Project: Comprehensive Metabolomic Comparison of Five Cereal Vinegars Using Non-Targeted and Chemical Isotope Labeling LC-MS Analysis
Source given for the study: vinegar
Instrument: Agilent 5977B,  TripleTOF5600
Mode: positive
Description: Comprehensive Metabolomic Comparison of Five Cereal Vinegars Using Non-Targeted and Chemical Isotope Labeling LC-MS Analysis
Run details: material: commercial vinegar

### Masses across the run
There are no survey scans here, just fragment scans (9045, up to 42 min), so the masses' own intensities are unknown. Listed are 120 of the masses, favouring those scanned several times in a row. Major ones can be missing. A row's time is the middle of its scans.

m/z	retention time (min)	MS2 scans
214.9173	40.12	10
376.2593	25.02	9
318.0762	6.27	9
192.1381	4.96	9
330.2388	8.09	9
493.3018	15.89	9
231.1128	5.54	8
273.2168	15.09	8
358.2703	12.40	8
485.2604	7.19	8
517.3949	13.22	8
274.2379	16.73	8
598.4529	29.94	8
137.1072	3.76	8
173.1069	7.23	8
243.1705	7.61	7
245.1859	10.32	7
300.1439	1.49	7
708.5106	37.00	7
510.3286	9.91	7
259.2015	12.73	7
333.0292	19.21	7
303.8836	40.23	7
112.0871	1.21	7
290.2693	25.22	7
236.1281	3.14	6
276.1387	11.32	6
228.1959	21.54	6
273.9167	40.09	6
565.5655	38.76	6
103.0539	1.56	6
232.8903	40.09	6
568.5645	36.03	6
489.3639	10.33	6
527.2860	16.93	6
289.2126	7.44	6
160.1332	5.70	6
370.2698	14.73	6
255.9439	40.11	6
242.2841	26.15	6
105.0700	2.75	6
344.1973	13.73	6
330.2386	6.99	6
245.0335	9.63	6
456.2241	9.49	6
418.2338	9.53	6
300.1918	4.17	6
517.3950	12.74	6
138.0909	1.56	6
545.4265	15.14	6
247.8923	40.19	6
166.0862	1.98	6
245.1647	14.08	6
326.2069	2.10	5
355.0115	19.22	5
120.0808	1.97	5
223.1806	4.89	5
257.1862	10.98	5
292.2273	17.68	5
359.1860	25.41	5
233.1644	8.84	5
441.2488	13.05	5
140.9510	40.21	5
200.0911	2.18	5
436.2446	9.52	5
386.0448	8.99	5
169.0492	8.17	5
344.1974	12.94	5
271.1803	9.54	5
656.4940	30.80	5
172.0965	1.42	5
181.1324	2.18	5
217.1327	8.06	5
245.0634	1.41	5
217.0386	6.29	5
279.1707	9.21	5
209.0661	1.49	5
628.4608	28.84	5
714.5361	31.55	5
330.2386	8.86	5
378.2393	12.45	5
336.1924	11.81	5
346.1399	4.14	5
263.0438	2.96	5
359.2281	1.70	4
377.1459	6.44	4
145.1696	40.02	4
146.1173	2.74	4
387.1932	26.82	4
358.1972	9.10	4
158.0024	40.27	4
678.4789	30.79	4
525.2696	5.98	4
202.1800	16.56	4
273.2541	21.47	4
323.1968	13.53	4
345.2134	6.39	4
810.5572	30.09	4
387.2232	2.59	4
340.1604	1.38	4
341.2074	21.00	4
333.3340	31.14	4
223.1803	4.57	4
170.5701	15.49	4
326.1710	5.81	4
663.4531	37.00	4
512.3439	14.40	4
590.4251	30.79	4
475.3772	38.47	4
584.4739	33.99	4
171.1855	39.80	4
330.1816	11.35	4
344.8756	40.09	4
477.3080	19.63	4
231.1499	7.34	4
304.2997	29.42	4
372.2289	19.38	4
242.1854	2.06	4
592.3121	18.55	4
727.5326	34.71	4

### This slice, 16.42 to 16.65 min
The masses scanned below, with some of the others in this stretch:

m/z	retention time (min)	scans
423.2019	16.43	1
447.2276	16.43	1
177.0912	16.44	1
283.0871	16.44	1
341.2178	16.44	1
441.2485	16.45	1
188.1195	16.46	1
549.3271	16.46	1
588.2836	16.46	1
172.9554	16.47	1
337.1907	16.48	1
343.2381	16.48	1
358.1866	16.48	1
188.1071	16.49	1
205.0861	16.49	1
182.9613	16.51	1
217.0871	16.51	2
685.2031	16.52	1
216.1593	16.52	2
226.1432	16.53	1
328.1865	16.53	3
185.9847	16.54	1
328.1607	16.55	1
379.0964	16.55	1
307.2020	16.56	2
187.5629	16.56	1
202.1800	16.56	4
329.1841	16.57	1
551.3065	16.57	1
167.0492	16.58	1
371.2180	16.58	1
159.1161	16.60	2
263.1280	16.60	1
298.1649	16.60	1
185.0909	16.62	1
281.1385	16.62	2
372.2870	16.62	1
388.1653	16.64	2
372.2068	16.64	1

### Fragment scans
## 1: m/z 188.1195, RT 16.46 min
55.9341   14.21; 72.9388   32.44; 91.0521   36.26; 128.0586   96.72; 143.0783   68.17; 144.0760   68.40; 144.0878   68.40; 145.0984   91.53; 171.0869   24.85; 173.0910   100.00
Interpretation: No confident formula. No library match.

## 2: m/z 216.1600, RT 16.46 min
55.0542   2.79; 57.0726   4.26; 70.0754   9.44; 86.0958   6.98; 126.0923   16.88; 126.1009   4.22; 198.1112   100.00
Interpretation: Tentative composition C11H22NO3+. A better scan would help confirm this.

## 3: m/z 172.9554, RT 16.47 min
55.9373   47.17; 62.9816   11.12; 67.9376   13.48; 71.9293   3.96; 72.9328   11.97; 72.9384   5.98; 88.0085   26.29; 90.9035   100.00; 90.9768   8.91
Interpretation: Reads as inorganic or metal-containing ion. Estimated probability 0.80.

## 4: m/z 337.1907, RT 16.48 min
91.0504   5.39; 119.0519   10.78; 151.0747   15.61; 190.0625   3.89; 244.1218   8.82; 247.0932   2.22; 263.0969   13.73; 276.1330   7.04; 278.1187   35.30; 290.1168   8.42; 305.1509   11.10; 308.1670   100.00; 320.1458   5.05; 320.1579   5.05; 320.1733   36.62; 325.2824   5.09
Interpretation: The ion is C21H25N2O2+. Estimated probability 0.93.
Fragment ions: 308.1670 C20H22NO2+ loss of CH3N | 278.1187 C18H16NO2+ loss of C3H9N | 151.0747 C9H11O2+ loss of C12H14N2 | 91.0504 C2H7N2O2+

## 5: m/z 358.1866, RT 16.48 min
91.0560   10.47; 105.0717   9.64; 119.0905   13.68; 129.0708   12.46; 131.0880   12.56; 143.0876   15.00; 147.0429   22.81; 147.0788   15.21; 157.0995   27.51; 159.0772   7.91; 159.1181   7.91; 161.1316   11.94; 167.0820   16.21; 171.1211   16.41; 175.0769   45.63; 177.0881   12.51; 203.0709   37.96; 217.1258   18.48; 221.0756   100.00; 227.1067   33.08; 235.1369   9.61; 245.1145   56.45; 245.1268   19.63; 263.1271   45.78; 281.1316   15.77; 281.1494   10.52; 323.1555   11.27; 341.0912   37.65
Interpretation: Tentative composition C17H28NO7+. Much of the strong signal is not assigned to this ion.

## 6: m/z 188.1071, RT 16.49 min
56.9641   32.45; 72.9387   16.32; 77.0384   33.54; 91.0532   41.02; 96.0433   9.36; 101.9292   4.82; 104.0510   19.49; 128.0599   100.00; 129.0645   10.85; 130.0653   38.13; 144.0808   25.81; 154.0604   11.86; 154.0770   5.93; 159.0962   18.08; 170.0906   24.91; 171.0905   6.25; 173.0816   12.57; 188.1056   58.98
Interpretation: By mass alone: 144.0808 C10H10N+, 130.0653 C9H8N+, 77.0384 C6H5+. No confident formula. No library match.

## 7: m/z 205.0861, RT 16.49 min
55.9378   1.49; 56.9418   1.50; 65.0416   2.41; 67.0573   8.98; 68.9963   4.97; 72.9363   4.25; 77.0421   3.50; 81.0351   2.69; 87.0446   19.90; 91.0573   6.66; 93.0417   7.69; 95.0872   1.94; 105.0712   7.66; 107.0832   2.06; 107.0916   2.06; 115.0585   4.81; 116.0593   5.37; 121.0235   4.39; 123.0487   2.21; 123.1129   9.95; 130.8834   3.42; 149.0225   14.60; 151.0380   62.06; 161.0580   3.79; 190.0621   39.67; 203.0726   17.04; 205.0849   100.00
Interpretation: Likely formula C12H12O3 ([M+H]+, ion C12H13O3+).

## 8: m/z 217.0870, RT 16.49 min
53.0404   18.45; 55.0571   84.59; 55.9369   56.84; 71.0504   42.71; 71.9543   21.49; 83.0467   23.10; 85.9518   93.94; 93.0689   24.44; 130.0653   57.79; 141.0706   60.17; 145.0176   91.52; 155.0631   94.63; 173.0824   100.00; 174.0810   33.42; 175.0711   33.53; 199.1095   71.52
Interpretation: Losses from the precursor: HNCO to 174.0810. By mass alone: 141.0706 C11H9+, 71.0504 C4H7O+. No confident formula. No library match.

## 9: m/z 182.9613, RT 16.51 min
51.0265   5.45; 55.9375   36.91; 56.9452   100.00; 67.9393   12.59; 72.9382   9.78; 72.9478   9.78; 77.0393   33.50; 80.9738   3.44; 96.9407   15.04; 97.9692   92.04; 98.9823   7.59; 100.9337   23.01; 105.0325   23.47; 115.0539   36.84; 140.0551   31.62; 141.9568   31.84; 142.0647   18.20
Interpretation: Reads as inorganic or metal-containing ion. Estimated probability 0.80.

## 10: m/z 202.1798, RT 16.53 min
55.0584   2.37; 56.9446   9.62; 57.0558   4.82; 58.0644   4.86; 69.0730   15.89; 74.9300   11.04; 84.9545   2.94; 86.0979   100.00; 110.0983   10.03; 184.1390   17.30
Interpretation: Tentative composition C11H24NO2+. The call may need more than this one scan.

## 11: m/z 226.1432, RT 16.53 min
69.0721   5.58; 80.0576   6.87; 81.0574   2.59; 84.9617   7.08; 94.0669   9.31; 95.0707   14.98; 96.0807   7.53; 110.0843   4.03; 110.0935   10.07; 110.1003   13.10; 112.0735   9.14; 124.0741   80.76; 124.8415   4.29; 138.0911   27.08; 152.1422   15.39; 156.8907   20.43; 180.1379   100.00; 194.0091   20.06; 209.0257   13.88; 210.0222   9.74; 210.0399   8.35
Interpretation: Tentative composition C12H20NO3+. The call may need more than this one scan. Much of the strong signal is not assigned to this ion.

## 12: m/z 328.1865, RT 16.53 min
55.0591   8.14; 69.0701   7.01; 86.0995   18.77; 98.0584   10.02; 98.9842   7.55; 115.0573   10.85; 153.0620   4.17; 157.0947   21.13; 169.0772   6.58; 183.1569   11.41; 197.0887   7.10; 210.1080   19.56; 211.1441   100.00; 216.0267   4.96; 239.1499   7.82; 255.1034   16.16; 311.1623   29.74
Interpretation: Tentative composition C15H26N3O5+. Estimated probability 0.68.
Fragment ions: 311.1623 C15H23N2O5+ loss of NH3 | 211.1441 C11H19N2O2+ loss of C4H7NO3 | 210.1080 C6H16N3O5+ loss of C9H10 | 169.0772 C11H9N2+ | 69.0701 C5H9+

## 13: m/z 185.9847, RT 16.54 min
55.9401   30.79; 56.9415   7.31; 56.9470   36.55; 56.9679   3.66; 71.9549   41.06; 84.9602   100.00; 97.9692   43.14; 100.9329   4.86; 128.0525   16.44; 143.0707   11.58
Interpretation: Reads as inorganic or metal-containing ion. Estimated probability 0.80.

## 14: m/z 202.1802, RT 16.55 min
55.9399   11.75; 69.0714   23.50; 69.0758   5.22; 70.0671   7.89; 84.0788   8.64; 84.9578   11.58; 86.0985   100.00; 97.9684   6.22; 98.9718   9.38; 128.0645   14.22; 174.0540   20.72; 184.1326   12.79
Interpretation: Tentative composition C11H24NO2+. The call may need more than this one scan. Much of the strong signal is not assigned to this ion.

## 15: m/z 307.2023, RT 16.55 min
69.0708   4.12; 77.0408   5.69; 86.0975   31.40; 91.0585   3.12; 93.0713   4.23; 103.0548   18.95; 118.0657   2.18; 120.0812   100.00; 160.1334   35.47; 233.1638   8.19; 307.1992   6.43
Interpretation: Likely formula C17H26N2O3 ([M+H]+, ion C17H27N2O3+). Estimated probability 0.98.
Fragment ions: 307.1992 C17H27N2O3+ (precursor) | 233.1638 C14H21N2O+ loss of C3H6O2 | 160.1334 C8H18NO2+ loss of C9H9NO | 120.0812 C8H10N+ loss of C9H17NO3 | 103.0548 C8H7+ | 86.0975 C5H12N+ | 69.0708 C5H9+
Chance of each structure for C17H26N2O3 [M+H]+: 20% CCOC(=O)C(CC(C)C)NC(=O)C(N)Cc1ccccc1 (in silico) | 80% none of these

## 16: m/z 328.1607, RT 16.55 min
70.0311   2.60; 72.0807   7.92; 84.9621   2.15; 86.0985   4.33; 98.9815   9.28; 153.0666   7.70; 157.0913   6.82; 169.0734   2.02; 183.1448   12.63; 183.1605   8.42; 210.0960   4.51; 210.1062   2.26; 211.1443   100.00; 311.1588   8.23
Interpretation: Tentative composition C12H26NO9+. The call may need more than this one scan. Much of the strong signal is not assigned to this ion.

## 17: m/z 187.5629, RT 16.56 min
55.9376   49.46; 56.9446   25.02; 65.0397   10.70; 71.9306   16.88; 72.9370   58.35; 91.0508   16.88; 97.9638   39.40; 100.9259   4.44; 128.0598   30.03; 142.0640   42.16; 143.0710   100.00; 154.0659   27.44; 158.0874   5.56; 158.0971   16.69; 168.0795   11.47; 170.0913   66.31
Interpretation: No confident formula. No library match.

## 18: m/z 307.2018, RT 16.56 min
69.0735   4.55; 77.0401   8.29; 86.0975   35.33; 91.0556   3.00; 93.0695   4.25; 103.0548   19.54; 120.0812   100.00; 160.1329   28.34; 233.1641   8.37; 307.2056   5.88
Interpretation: Likely formula C17H26N2O3 ([M+H]+, ion C17H27N2O3+). Estimated probability 0.97.
Fragment ions: 307.2056 C17H27N2O3+ (precursor) | 233.1641 C14H21N2O+ loss of C3H6O2 | 160.1329 C8H18NO2+ loss of C9H9NO | 120.0812 C8H10N+ loss of C9H17NO3 | 103.0548 C8H7+ | 93.0695 C7H9+ | 86.0975 C5H12N+
Chance of each structure for C17H26N2O3 [M+H]+: 20% CCOC(=O)C(CC(C)C)NC(=O)C(N)Cc1ccccc1 (in silico) | 80% none of these

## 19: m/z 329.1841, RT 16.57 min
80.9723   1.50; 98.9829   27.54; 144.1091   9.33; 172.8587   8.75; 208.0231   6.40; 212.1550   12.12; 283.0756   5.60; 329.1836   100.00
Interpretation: Elutes with scan 15, and the two masses fit one molecule, C17H26N2O3, as [M+H]+ there and [M+Na]+ here. The ion is then C17H26N2NaO3+.

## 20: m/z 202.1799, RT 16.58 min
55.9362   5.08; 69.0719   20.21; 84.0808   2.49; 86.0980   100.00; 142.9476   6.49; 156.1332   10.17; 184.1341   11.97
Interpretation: Tentative composition C11H24NO2+. The call may need more than this one scan. Much of the strong signal is not assigned to this ion.

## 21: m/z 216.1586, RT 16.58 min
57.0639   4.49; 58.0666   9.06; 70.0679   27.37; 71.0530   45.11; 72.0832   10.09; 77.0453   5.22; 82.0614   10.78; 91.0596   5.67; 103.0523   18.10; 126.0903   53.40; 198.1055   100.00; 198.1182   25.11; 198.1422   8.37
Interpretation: Tentative composition C11H22NO3+. Much of the strong signal is not assigned to this ion.

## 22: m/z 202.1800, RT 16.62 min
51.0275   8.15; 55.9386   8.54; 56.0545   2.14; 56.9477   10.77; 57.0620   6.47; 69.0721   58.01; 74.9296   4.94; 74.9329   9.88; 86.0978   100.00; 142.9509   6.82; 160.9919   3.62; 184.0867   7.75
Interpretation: Tentative composition C11H24NO2+. The call may need more than this one scan.

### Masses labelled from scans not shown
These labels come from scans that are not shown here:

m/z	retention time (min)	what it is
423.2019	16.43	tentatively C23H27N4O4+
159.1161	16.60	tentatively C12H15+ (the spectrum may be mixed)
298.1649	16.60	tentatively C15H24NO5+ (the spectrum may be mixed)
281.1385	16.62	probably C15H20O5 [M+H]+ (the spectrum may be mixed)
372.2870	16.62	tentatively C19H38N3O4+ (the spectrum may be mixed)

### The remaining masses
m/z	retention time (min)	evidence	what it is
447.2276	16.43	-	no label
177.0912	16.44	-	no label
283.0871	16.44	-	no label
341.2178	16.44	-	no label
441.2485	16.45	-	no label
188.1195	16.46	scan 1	no label
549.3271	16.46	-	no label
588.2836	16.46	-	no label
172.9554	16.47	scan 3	probably an inorganic or metal-containing ion
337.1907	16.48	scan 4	C21H25N2O2+
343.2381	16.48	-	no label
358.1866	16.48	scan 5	tentatively C17H28NO7+ (the spectrum may be mixed)
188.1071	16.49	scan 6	no label
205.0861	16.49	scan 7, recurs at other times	probably C12H12O3 [M+H]+ (perhaps background, or a peak's tail)
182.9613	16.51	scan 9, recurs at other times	probably an inorganic or metal-containing ion (perhaps background, or a peak's tail)
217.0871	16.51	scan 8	no label
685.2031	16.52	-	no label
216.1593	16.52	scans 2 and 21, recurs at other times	tentatively C11H22NO3+ (perhaps background, or a peak's tail)
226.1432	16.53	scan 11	tentatively C12H20NO3+ (the spectrum may be mixed)
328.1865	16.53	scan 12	tentatively C15H26N3O5+
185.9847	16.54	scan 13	probably an inorganic or metal-containing ion
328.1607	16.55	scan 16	tentatively C12H26NO9+ (the spectrum may be mixed)
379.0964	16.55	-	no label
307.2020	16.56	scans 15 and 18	probably C17H26N2O3 [M+H]+
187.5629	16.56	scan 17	no label
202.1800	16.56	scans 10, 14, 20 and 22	tentatively C11H24NO2+
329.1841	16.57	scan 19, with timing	probably [M+Na]+ of the molecule that gives 307.2020 (C17H26N2O3)
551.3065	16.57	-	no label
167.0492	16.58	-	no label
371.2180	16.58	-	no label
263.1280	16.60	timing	probably [M+H-H2O]+ of the molecule that gives 281.1385 (C15H20O5)
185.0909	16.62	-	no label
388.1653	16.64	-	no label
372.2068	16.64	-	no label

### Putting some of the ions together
- At 16.56 min, 2 masses probably come from one molecule, C17H26N2O3: 307.2020 [M+H]+ and 329.1841 [M+Na]+.
- At 16.62 min, 2 masses probably come from one molecule, C15H20O5: 281.1385 [M+H]+ and 263.1280 [M+H-H2O]+.